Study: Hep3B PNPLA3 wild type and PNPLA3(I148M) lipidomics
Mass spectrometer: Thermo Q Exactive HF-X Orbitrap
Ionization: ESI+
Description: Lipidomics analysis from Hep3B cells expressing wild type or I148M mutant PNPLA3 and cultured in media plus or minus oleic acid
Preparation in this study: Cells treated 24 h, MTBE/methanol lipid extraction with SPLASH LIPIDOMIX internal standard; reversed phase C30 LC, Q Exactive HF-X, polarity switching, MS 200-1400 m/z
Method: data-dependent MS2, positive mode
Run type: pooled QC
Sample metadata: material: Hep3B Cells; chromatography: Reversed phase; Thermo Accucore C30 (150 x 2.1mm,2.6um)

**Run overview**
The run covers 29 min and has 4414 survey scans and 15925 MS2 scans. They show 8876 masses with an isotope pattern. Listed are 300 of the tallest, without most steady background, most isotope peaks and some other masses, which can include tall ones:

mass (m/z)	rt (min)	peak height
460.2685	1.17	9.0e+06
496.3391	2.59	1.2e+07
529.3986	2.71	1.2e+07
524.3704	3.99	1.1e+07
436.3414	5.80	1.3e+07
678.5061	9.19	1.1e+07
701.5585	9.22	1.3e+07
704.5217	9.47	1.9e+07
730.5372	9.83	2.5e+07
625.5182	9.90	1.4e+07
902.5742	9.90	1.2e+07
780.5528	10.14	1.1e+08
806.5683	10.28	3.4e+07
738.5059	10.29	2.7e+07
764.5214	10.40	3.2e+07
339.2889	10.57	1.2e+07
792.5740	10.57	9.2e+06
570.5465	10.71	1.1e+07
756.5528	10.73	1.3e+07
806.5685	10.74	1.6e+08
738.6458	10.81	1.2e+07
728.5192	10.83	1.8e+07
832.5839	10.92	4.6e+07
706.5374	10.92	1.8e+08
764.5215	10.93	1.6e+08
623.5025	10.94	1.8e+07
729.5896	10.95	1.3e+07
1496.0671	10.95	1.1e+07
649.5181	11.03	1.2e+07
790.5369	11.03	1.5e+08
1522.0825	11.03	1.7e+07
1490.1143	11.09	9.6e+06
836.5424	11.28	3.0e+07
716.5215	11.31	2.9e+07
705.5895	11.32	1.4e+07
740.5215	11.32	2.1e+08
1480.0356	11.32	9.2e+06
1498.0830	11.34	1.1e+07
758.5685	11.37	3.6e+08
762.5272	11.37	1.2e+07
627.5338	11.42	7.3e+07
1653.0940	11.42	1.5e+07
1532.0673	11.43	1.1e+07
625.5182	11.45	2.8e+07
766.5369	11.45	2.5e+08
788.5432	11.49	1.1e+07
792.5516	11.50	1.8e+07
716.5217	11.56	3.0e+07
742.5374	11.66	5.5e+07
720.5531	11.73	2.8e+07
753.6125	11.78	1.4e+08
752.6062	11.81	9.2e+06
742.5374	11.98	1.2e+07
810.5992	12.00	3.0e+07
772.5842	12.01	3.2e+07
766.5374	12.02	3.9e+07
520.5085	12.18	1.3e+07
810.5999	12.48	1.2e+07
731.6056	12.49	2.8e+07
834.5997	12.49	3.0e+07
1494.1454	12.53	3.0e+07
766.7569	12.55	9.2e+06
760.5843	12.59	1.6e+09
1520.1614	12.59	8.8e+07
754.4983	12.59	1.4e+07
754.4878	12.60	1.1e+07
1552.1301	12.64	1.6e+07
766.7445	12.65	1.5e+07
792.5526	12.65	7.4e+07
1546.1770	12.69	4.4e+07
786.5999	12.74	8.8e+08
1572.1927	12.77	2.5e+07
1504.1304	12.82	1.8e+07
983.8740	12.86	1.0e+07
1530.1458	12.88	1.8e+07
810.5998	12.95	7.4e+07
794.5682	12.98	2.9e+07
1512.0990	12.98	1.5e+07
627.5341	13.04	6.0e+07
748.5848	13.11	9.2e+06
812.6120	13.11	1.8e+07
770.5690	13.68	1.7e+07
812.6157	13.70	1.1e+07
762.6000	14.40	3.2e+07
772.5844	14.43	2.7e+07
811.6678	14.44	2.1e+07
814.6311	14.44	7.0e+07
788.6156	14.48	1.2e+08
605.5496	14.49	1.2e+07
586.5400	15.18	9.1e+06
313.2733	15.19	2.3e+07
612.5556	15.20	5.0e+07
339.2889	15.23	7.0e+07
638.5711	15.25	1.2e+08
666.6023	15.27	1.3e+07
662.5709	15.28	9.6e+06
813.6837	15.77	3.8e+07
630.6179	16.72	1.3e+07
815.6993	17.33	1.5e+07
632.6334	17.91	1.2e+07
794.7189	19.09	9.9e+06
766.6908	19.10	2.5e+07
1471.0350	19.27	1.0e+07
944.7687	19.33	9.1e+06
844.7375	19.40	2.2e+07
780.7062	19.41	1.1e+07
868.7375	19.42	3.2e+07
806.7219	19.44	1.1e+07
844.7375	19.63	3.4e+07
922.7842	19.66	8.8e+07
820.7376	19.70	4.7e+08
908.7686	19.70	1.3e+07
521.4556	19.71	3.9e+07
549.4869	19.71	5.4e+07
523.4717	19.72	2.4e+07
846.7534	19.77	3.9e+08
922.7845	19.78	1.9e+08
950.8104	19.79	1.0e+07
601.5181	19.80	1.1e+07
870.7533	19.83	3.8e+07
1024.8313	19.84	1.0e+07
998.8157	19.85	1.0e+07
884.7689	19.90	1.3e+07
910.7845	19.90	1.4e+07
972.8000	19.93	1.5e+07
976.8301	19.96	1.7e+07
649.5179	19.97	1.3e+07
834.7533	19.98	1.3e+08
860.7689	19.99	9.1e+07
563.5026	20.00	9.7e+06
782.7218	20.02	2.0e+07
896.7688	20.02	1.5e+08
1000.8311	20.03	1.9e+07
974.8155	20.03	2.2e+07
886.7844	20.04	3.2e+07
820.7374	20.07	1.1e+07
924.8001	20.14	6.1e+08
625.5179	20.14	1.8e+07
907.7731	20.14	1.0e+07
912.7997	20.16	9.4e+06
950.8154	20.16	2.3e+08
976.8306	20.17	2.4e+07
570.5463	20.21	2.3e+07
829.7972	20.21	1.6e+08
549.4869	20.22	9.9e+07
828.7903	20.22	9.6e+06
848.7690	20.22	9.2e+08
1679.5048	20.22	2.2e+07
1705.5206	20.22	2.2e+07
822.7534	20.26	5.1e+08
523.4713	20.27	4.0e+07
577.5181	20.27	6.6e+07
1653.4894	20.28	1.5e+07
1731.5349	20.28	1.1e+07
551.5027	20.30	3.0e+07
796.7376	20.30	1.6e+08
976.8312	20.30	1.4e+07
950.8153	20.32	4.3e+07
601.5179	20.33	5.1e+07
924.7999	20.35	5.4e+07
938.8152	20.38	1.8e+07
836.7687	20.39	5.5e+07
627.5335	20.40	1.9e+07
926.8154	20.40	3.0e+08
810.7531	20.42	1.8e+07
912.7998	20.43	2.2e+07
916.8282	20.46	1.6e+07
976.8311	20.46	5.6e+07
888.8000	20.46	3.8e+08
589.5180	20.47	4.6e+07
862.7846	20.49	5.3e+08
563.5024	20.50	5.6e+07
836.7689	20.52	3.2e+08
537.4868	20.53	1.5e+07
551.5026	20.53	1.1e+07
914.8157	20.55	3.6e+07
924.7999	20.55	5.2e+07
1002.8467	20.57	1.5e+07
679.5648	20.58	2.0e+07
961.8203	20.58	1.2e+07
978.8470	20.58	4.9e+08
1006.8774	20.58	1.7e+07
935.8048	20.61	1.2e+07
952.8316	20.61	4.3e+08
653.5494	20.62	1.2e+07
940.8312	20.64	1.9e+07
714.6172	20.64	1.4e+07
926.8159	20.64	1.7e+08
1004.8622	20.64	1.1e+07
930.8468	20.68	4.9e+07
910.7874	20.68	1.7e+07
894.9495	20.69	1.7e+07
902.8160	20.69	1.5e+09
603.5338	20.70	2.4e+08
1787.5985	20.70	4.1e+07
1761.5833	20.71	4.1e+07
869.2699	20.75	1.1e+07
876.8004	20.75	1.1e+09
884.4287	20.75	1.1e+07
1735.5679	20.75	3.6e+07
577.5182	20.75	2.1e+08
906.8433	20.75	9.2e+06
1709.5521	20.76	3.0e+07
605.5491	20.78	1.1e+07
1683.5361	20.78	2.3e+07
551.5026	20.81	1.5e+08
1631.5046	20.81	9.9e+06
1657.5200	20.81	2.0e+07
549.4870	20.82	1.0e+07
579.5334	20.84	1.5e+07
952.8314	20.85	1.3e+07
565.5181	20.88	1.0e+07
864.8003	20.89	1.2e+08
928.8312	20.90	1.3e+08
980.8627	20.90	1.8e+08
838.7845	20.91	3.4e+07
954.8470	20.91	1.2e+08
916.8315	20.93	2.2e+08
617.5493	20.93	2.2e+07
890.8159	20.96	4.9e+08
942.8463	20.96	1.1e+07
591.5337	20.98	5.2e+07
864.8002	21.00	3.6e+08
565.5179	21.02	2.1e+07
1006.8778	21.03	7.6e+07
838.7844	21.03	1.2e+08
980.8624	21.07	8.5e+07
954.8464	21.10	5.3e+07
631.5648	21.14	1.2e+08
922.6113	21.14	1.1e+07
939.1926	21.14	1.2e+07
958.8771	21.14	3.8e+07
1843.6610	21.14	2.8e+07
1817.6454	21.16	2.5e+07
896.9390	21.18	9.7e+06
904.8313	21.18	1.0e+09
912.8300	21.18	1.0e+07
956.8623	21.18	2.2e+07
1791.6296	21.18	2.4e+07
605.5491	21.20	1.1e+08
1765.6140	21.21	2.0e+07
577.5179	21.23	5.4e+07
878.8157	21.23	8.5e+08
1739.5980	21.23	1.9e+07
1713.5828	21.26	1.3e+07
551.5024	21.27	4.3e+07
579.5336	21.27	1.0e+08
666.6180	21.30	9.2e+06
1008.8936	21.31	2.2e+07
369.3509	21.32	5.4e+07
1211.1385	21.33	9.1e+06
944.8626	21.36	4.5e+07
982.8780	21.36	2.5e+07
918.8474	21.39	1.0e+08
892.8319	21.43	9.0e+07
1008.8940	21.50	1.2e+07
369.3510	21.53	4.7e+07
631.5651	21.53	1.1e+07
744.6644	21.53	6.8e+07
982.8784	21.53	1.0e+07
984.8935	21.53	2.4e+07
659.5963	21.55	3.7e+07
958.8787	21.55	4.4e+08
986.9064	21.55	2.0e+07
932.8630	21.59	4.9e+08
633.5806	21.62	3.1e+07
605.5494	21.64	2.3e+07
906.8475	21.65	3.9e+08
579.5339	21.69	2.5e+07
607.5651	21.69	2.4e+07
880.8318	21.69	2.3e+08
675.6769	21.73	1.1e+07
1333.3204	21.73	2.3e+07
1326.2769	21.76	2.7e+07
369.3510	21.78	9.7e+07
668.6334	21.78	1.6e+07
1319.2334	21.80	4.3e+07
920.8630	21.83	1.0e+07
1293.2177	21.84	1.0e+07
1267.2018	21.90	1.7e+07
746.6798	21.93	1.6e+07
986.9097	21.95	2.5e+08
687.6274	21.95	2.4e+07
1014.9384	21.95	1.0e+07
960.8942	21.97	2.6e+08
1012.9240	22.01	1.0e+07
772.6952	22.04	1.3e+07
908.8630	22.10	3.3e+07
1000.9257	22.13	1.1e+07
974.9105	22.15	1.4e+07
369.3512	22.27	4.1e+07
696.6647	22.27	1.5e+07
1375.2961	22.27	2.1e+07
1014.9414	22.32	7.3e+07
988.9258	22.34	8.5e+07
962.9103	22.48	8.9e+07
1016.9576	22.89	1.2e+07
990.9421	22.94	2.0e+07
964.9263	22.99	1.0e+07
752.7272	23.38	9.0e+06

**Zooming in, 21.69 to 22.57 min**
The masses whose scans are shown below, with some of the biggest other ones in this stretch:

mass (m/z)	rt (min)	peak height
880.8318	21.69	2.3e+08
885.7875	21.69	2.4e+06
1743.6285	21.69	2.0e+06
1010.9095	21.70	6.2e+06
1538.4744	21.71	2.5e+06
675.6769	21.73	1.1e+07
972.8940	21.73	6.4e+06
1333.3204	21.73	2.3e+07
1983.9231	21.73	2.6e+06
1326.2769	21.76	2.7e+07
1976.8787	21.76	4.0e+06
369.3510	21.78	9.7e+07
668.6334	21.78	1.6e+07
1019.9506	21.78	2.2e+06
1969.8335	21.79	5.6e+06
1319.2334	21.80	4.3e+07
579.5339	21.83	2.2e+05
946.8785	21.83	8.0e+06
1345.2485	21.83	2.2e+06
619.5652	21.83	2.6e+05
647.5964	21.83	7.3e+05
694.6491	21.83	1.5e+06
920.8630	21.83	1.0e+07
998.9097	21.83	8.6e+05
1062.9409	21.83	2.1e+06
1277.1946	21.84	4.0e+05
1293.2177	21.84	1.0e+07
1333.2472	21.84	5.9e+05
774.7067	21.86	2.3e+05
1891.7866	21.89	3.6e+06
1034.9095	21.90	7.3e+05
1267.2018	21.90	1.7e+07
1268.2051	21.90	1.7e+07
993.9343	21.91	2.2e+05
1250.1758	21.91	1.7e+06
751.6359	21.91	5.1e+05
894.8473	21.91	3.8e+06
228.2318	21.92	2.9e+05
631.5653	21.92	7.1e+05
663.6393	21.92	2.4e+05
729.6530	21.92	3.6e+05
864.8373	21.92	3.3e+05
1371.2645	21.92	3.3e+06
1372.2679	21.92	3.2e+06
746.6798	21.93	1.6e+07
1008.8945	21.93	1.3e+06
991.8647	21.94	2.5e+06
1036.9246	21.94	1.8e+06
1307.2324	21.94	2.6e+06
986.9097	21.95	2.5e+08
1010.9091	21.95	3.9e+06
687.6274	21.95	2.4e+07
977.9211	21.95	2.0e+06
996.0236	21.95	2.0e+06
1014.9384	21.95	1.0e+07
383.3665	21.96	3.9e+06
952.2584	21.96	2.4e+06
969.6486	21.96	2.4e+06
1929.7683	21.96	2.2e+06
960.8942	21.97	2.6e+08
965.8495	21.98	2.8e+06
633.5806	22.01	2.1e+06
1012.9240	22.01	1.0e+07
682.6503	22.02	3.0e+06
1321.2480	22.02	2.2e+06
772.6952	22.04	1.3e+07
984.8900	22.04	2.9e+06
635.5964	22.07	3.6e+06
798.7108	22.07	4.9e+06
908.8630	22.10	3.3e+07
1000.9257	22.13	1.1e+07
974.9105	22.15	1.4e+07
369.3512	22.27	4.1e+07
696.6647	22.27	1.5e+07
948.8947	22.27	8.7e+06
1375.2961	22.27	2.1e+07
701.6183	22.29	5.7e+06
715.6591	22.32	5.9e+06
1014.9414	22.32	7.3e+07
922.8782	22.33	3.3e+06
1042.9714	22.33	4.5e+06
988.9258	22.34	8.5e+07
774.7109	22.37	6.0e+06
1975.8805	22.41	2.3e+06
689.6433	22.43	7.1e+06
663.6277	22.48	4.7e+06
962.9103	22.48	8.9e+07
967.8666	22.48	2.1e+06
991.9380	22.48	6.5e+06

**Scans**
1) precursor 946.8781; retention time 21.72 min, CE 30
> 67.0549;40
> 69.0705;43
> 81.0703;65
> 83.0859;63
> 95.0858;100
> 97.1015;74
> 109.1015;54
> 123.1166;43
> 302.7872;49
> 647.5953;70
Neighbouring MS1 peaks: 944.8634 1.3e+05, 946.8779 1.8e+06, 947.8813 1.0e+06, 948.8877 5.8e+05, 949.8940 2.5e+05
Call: Likely formula C60H112O6 ([M+NH4]+, ion C60H116NO6+). Estimated probability 0.95. Class: Glycerolipids.
Assigned peaks: 123.1166 C9H15+ | 109.1015 C8H13+ | 97.1015 C7H13+ | 95.0858 C7H11+ | 83.0859 C6H11+ | 81.0703 C6H9+ | 69.0705 C5H9+ | 67.0549 C5H7+

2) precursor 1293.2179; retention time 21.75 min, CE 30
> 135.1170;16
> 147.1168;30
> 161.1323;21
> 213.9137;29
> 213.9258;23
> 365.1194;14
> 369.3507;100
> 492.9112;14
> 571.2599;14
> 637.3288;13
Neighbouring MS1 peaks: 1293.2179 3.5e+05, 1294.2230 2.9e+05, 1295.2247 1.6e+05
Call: No confident formula. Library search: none.

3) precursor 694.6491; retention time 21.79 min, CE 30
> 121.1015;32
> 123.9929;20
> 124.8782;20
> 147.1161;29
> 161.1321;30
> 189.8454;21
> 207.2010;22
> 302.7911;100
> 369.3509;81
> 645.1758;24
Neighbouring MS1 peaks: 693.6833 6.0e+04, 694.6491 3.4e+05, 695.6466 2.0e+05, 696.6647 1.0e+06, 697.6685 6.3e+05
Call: Fragments are those of a cholesteryl ester. Mass fits CE 20:2, C47H80O2, as [M+NH4]+.
Assigned peaks: 161.1321 C12H17+ | 121.1015 C9H13+

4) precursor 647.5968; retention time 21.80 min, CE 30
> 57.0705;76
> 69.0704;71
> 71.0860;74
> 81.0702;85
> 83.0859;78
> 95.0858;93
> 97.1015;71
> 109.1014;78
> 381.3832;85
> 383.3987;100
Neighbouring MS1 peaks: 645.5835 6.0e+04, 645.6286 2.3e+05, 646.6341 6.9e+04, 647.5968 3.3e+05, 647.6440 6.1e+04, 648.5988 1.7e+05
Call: Ion formula probably C42H79O4+. Estimated probability 0.72.
Assigned peaks: 109.1014 C8H13+ | 97.1015 C7H13+ | 95.0858 C7H11+ | 83.0859 C6H11+ | 81.0702 C6H9+ | 71.0860 C5H11+ | 69.0704 C5H9+ | 57.0705 C4H9+

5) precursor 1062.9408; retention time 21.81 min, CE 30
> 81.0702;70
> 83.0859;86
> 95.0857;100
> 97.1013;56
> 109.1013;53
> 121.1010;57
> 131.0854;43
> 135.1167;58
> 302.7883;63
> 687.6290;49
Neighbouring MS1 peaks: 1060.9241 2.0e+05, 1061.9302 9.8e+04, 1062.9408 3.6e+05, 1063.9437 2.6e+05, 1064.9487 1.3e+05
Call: Composition C69H124NO6+; not identified further. Estimated probability 0.95. Class: Glycerolipids.
Assigned peaks: 687.6290 C45H83O4+ | 135.1167 C10H15+ | 131.0854 C10H11+ | 121.1010 C9H13+ | 109.1013 C8H13+ | 97.1013 C7H13+ | 95.0857 C7H11+ | 83.0859 C6H11+ | 81.0702 C6H9+

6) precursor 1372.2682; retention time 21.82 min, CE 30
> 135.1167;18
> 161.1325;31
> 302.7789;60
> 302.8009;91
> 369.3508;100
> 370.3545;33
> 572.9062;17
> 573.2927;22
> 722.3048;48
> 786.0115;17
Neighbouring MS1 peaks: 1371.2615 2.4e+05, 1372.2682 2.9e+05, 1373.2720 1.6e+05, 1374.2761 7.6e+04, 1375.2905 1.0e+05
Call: No confident formula. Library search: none.

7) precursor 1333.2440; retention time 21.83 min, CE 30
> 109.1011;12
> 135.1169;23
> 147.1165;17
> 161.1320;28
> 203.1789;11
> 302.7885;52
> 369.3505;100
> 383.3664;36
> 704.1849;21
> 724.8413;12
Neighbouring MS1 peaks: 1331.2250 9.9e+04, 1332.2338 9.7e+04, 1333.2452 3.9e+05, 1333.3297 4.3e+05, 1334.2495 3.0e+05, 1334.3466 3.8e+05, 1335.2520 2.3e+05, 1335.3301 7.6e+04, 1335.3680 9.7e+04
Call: No confident formula. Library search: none. The spectrum may be mixed.

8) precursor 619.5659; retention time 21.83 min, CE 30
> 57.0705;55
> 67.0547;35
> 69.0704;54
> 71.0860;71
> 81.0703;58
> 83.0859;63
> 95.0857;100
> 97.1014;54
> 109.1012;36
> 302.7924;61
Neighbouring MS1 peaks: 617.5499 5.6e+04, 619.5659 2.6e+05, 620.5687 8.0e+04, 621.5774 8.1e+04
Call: Likely formula C40H76O5 ([M+H-H2O]+, ion C40H75O4+). Estimated probability 0.89. Class: Glycerolipids.
Assigned peaks: 109.1012 C8H13+ | 97.1014 C7H13+ | 95.0857 C7H11+ | 83.0859 C6H11+ | 81.0703 C6H9+ | 71.0860 C5H11+ | 69.0704 C5H9+ | 67.0547 C5H7+ | 57.0705 C4H9+

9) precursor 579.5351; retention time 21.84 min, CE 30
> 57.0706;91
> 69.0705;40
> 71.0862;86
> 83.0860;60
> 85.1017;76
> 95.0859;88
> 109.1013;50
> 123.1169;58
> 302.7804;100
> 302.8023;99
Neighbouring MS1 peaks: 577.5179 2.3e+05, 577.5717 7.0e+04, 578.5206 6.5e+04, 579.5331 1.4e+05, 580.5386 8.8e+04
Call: No confident formula. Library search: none.

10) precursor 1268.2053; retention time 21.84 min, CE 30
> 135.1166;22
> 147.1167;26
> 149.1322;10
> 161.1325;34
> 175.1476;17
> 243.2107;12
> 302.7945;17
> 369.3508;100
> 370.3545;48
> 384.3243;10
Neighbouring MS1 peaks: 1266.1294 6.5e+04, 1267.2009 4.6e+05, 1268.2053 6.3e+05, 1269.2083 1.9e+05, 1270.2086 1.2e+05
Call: No confident formula. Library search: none.

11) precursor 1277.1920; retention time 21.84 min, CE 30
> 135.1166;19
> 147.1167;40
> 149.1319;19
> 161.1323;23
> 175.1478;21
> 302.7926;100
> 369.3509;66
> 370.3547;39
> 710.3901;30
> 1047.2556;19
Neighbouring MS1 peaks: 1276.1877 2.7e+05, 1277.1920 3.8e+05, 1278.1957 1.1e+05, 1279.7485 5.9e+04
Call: No confident formula. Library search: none.

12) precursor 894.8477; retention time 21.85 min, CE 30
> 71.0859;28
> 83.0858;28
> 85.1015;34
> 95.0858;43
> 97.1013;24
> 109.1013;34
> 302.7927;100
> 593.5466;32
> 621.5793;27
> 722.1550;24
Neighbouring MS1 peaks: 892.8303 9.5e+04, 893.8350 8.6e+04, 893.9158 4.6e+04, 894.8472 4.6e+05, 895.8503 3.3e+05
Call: Lipid: TG 53:0 (C56H108O6, [M+NH4]+).
Assigned peaks: 109.1013 C8H13+ | 97.1013 C7H13+ | 95.0858 C7H11+ | 85.1015 C6H13+ | 83.0858 C6H11+ | 71.0859 C5H11+

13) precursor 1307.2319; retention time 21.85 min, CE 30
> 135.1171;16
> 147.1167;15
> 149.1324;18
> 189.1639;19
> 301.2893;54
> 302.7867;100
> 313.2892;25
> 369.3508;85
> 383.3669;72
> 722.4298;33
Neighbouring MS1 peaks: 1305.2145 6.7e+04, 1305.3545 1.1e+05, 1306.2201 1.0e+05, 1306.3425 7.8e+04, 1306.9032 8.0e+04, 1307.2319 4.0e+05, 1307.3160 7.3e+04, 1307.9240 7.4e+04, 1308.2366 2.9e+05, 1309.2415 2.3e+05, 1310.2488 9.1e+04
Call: No confident formula. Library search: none.

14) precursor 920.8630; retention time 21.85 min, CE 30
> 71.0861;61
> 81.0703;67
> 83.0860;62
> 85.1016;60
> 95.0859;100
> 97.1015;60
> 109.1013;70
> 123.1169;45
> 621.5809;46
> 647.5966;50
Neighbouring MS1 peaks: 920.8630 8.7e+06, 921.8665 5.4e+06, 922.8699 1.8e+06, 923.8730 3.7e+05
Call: [M+NH4]+ of TG 55:1, C58H110O6 (rule-based lipid annotation).
Assigned peaks: 123.1169 C9H15+ | 109.1013 C8H13+ | 97.1015 C7H13+ | 95.0859 C7H11+ | 85.1016 C6H13+ | 83.0860 C6H11+ | 81.0703 C6H9+ | 71.0861 C5H11+

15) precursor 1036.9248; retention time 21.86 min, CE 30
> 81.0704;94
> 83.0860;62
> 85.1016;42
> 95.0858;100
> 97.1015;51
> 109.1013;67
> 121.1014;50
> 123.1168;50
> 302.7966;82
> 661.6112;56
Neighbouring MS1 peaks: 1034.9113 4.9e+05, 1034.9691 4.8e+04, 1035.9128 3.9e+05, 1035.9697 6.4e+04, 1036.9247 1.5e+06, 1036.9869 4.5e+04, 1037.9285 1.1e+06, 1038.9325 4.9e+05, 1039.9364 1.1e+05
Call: Ion formula probably C67H122NO6+.
Assigned peaks: 123.1168 C9H15+ | 121.1014 C9H13+ | 109.1013 C8H13+ | 97.1015 C7H13+ | 95.0858 C7H11+ | 85.1016 C6H13+ | 83.0860 C6H11+ | 81.0704 C6H9+

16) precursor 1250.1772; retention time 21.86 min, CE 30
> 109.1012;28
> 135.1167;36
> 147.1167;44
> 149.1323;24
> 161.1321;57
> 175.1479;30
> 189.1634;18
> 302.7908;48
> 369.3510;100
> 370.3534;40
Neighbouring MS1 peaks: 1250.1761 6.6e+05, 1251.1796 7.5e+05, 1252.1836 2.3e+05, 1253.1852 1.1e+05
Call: No confident formula. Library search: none.

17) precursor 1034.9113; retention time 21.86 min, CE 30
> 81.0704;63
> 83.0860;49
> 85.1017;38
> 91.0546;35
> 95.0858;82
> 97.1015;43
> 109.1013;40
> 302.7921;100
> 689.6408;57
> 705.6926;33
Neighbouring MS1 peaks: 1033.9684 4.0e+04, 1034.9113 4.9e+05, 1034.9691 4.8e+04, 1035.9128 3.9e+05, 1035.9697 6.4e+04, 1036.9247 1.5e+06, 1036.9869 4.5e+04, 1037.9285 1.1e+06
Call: Composition C67H120NO6+; not identified further. This scan alone may not settle the call. Estimated probability 0.98.
Assigned peaks: 705.6926 C50H89O+ | 109.1013 C8H13+ | 97.1015 C7H13+ | 95.0858 C7H11+ | 91.0546 C7H7+ | 85.1017 C6H13+ | 83.0860 C6H11+ | 81.0704 C6H9+

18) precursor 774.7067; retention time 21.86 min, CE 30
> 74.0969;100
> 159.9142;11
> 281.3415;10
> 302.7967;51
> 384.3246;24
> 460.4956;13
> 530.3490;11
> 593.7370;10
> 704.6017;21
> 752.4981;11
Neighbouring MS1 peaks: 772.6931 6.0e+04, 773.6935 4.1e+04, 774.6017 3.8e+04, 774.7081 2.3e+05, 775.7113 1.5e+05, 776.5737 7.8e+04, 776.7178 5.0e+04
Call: No confident formula. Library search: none.

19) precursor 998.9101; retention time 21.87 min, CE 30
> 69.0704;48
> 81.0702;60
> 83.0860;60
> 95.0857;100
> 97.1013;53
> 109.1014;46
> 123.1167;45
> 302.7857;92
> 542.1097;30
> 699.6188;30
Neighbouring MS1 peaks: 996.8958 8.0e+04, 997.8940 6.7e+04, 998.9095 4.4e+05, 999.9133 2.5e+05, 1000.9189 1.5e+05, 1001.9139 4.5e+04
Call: Composition C64H120NO6+; not identified further. Estimated probability 0.98.
Assigned peaks: 699.6188 C45H81NO4+• | 123.1167 C9H15+ | 109.1014 C8H13+ | 97.1013 C7H13+ | 95.0857 C7H11+ | 83.0860 C6H11+ | 81.0702 C6H9+ | 69.0704 C5H9+

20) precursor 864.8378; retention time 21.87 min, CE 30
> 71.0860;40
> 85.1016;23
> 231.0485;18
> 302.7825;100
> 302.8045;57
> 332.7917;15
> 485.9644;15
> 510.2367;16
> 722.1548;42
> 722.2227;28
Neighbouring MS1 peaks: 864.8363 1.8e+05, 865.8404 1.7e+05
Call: No confident formula. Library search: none.

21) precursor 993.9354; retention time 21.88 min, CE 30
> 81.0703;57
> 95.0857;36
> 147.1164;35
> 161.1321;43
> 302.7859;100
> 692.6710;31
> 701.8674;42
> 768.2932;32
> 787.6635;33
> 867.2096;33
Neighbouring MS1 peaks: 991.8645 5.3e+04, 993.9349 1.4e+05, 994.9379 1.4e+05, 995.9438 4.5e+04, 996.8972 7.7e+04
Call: No confident formula. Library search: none.

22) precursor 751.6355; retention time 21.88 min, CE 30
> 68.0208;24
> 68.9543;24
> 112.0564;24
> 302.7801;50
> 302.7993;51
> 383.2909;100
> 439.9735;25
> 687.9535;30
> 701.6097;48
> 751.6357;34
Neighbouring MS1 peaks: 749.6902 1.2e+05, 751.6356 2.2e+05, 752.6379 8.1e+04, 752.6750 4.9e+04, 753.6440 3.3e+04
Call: Composition C51H84NaO2+; not identified further. Another ion of the same compound would help confirm this. Much of the strong signal is not assigned to this ion.

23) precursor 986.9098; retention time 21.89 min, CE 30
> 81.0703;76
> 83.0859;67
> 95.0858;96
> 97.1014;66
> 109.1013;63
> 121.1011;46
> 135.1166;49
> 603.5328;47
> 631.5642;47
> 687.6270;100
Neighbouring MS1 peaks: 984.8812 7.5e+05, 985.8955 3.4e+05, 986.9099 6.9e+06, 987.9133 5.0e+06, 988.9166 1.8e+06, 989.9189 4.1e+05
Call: [M+NH4]+ of TG 60:3, C63H116O6 (rule-based lipid annotation).
Assigned peaks: 135.1166 C10H15+ | 121.1011 C9H13+ | 109.1013 C8H13+ | 97.1014 C7H13+ | 95.0858 C7H11+ | 83.0859 C6H11+ | 81.0703 C6H9+

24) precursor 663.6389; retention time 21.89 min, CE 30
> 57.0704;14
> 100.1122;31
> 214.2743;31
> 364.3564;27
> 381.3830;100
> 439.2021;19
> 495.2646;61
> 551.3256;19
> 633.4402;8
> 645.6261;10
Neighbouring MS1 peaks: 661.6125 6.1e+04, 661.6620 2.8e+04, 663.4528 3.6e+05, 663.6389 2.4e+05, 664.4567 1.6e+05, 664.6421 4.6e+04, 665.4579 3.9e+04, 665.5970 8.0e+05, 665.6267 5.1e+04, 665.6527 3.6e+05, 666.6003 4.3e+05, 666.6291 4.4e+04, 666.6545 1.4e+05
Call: Ion formula probably C42H83N2O3+. Another ion of the same compound would help confirm this. The spectrum may be mixed.

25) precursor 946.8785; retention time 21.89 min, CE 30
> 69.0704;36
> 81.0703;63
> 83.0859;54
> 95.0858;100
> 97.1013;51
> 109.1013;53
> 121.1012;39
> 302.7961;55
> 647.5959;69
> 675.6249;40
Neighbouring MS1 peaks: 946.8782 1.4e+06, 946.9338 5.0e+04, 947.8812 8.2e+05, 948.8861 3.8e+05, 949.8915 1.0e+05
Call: Likely formula C60H112O6 ([M+NH4]+, ion C60H116NO6+). Estimated probability 0.92.
Assigned peaks: 121.1012 C9H13+ | 109.1013 C8H13+ | 97.1013 C7H13+ | 95.0858 C7H11+ | 83.0859 C6H11+ | 81.0703 C6H9+ | 69.0704 C5H9+

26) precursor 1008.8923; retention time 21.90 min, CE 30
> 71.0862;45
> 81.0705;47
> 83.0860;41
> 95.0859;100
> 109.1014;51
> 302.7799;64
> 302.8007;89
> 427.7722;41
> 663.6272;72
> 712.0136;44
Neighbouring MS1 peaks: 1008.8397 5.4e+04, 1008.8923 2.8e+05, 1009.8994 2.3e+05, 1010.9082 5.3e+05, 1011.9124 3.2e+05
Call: Composition C63H119NNaO6+; not identified further. Another ion of the same compound would help confirm this.

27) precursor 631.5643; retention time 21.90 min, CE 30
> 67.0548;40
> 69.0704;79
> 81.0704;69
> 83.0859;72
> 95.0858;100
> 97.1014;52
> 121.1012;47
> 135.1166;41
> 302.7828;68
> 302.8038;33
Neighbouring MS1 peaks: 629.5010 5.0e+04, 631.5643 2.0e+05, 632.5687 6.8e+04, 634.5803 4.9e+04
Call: Composition C41H75O4+; not identified further. Estimated probability 0.99. Class: Glycerolipids.
Assigned peaks: 135.1166 C10H15+ | 121.1012 C9H13+ | 97.1014 C7H13+ | 95.0858 C7H11+ | 83.0859 C6H11+ | 81.0704 C6H9+ | 69.0704 C5H9+ | 67.0548 C5H7+

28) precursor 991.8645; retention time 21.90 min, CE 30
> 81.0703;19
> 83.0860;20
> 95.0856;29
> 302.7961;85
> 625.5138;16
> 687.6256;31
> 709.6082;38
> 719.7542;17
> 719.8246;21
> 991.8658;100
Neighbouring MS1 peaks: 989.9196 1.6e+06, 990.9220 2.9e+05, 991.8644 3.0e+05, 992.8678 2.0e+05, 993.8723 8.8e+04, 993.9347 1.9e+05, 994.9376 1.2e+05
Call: Comes out with scan 23, and together they fit one molecule, C63H116O6, as [M+NH4]+ there and [M+Na]+ here. The ion is then C63H116NaO6+.

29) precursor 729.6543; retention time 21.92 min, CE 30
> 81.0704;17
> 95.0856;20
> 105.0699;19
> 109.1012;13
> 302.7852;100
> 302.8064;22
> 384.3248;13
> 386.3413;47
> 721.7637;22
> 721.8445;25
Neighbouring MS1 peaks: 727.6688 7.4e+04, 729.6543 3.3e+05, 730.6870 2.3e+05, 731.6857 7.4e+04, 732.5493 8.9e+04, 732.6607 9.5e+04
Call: Comes out with scan 22, and the two masses fit one molecule, C51H84O2, as [M+Na]+ there and [M+H]+ here. The ion is then C51H85O2+.

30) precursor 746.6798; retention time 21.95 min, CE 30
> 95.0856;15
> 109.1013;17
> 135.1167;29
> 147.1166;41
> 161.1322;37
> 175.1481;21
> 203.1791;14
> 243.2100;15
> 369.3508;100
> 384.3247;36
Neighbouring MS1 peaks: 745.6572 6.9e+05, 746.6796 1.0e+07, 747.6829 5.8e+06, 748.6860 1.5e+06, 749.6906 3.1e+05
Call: Elutes with scan 22, and the two masses fit one molecule, C51H84O2, as [M+Na]+ there and [M+NH4]+ here. Level 3: CE 24:4 | C51H84O2 | [M+NH4]+.
Assigned peaks: 203.1791 C15H23+ | 175.1481 C13H19+ | 161.1322 C12H17+ | 147.1166 C11H15+ | 135.1167 C10H15+ | 109.1013 C8H13+ | 95.0856 C7H11+

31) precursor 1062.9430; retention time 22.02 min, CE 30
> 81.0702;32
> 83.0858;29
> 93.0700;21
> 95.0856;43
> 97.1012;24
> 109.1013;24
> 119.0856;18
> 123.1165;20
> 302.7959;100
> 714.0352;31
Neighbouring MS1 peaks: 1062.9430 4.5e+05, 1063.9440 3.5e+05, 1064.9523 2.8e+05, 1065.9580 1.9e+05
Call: No confident formula. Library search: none.

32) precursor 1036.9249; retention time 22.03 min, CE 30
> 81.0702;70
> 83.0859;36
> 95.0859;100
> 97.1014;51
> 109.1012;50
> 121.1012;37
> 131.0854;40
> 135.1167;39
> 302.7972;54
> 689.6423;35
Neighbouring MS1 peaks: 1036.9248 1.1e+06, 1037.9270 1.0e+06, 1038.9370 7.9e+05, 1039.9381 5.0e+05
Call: Ion formula probably C67H122NO6+.
Assigned peaks: 135.1167 C10H15+ | 131.0854 C10H11+ | 121.1012 C9H13+ | 109.1012 C8H13+ | 97.1014 C7H13+ | 95.0859 C7H11+ | 83.0859 C6H11+ | 81.0702 C6H9+

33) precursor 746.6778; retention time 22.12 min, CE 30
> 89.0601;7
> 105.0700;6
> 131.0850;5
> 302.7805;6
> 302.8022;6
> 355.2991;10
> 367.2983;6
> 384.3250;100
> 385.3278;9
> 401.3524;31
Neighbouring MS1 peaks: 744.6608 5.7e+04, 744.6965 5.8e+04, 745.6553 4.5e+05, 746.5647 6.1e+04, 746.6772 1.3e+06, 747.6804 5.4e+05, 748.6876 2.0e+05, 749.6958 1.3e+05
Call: This mass peaks at the same time as that of scan 22, and together they fit one molecule, C51H84O2, as [M+Na]+ there and [M+NH4]+ here. That would make the ion C51H88NO2+.

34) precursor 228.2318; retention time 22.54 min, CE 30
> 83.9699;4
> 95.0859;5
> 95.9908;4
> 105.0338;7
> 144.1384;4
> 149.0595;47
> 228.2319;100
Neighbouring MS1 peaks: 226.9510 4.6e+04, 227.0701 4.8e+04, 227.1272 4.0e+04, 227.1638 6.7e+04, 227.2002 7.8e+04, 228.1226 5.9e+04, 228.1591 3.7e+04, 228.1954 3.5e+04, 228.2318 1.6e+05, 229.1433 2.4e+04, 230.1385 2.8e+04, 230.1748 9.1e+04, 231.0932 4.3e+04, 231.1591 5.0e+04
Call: No confident formula. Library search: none.

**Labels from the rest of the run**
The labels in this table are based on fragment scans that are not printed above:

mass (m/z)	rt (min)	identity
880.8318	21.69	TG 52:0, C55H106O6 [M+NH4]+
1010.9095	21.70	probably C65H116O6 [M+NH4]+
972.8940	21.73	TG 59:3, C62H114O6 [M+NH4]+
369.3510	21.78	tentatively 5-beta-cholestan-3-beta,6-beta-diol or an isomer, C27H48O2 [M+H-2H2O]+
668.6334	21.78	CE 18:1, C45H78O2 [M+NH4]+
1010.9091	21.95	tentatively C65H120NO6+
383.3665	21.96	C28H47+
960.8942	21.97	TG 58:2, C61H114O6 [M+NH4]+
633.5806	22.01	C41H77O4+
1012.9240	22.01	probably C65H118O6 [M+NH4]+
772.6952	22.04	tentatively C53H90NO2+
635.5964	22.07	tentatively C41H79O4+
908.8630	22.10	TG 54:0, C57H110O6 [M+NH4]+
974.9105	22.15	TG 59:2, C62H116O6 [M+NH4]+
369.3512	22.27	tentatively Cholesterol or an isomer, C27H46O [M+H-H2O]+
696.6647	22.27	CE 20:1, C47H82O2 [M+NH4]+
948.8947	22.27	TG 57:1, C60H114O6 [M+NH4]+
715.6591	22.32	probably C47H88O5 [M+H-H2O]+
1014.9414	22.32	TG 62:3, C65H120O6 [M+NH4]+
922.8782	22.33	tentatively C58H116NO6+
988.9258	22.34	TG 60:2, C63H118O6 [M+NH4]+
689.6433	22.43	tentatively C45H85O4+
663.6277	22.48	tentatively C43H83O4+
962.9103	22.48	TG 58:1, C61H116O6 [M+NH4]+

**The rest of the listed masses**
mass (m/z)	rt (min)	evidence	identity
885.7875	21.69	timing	probably [M+Na]+ of the molecule that gives 880.8318 (TG 52:0)
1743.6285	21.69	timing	probably [2M+NH4]+ of the molecule that gives 880.8318 (TG 52:0)
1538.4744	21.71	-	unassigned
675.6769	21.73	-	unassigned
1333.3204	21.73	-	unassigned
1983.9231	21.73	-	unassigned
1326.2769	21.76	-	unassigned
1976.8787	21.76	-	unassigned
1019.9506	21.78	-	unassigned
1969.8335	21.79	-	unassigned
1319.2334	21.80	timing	probably [2M+NH4]+ of the molecule that gives 668.6334 (CE 18:1)
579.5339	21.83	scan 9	unassigned
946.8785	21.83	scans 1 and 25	probably C60H112O6 [M+NH4]+
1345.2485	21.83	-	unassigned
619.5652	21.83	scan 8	probably C40H76O5 [M+H-H2O]+
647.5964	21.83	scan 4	tentatively C42H79O4+
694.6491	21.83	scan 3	CE 20:2, C47H80O2 [M+NH4]+
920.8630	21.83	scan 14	TG 55:1, C58H110O6 [M+NH4]+
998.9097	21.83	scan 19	C64H120NO6+
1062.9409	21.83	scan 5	C69H124NO6+
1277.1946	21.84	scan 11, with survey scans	probably an isotope peak of 1276.1899
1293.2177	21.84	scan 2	unassigned
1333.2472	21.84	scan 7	unassigned
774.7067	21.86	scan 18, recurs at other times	unassigned (perhaps background, or a peak's tail)
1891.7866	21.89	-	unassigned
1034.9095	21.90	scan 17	probably C67H120NO6+
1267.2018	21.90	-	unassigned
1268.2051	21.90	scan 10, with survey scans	probably an isotope peak of 1267.2018
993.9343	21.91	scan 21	unassigned
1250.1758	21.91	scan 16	unassigned
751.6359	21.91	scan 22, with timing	probably [M+Na]+ of the molecule that gives 746.6798 (CE 24:4)
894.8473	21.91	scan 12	TG 53:0, C56H108O6 [M+NH4]+
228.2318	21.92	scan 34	unassigned
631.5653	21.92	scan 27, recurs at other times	C41H75O4+ (perhaps background, or a peak's tail)
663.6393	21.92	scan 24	tentatively C42H83N2O3+ (the spectrum may be mixed)
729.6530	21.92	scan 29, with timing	probably [M+H]+ of the molecule that gives 746.6798 (CE 24:4)
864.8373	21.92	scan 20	unassigned
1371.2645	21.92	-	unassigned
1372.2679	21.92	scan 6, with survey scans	probably an isotope peak of 1371.2645
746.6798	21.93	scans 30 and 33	CE 24:4, C51H84O2 [M+NH4]+
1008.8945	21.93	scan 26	probably C63H119NNaO6+
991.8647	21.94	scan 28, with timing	probably [M+Na]+ of the molecule that gives 986.9097 (TG 60:3)
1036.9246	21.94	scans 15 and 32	tentatively C67H122NO6+
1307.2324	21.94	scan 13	unassigned
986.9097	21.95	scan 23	TG 60:3, C63H116O6 [M+NH4]+
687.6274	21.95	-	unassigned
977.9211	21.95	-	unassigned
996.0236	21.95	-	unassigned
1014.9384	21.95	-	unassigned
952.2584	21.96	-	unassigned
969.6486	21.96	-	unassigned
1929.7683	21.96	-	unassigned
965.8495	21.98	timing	probably [M+Na]+ of the molecule that gives 960.8942 (TG 58:2)
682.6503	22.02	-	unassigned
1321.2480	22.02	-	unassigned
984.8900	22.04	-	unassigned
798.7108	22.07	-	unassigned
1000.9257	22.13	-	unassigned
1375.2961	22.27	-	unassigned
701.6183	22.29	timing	probably [M+Na]+ of the molecule that gives 696.6647 (CE 20:1)
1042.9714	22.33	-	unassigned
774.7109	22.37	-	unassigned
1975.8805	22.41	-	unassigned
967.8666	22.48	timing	probably [M+Na]+ of the molecule that gives 962.9103 (TG 58:1)
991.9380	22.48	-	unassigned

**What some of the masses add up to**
- At 21.69 min, 3 masses probably come from one molecule, TG 52:0 (C55H106O6): 880.8318 [M+NH4]+, 885.7875 [M+Na]+ and 1743.6285 [2M+NH4]+.
- At 21.78 min, 2 masses probably come from one molecule, CE 18:1 (C45H78O2): 668.6334 [M+NH4]+ and 1319.2334 [2M+NH4]+.
- At 21.93 min, 3 masses probably come from one molecule, CE 24:4 (C51H84O2): 746.6798 [M+NH4]+, 729.6530 [M+H]+ and 751.6359 [M+Na]+.
- At 21.95 min, 2 masses probably come from one molecule, TG 60:3 (C63H116O6): 986.9097 [M+NH4]+ and 991.8647 [M+Na]+.
- At 21.97 min, 2 masses probably come from one molecule, TG 58:2 (C61H114O6): 960.8942 [M+NH4]+ and 965.8495 [M+Na]+.
- At 22.27 min, 2 masses probably come from one molecule, CE 20:1 (C47H82O2): 696.6647 [M+NH4]+ and 701.6183 [M+Na]+.
- At 22.48 min, 2 masses probably come from one molecule, TG 58:1 (C61H116O6): 962.9103 [M+NH4]+ and 967.8666 [M+Na]+.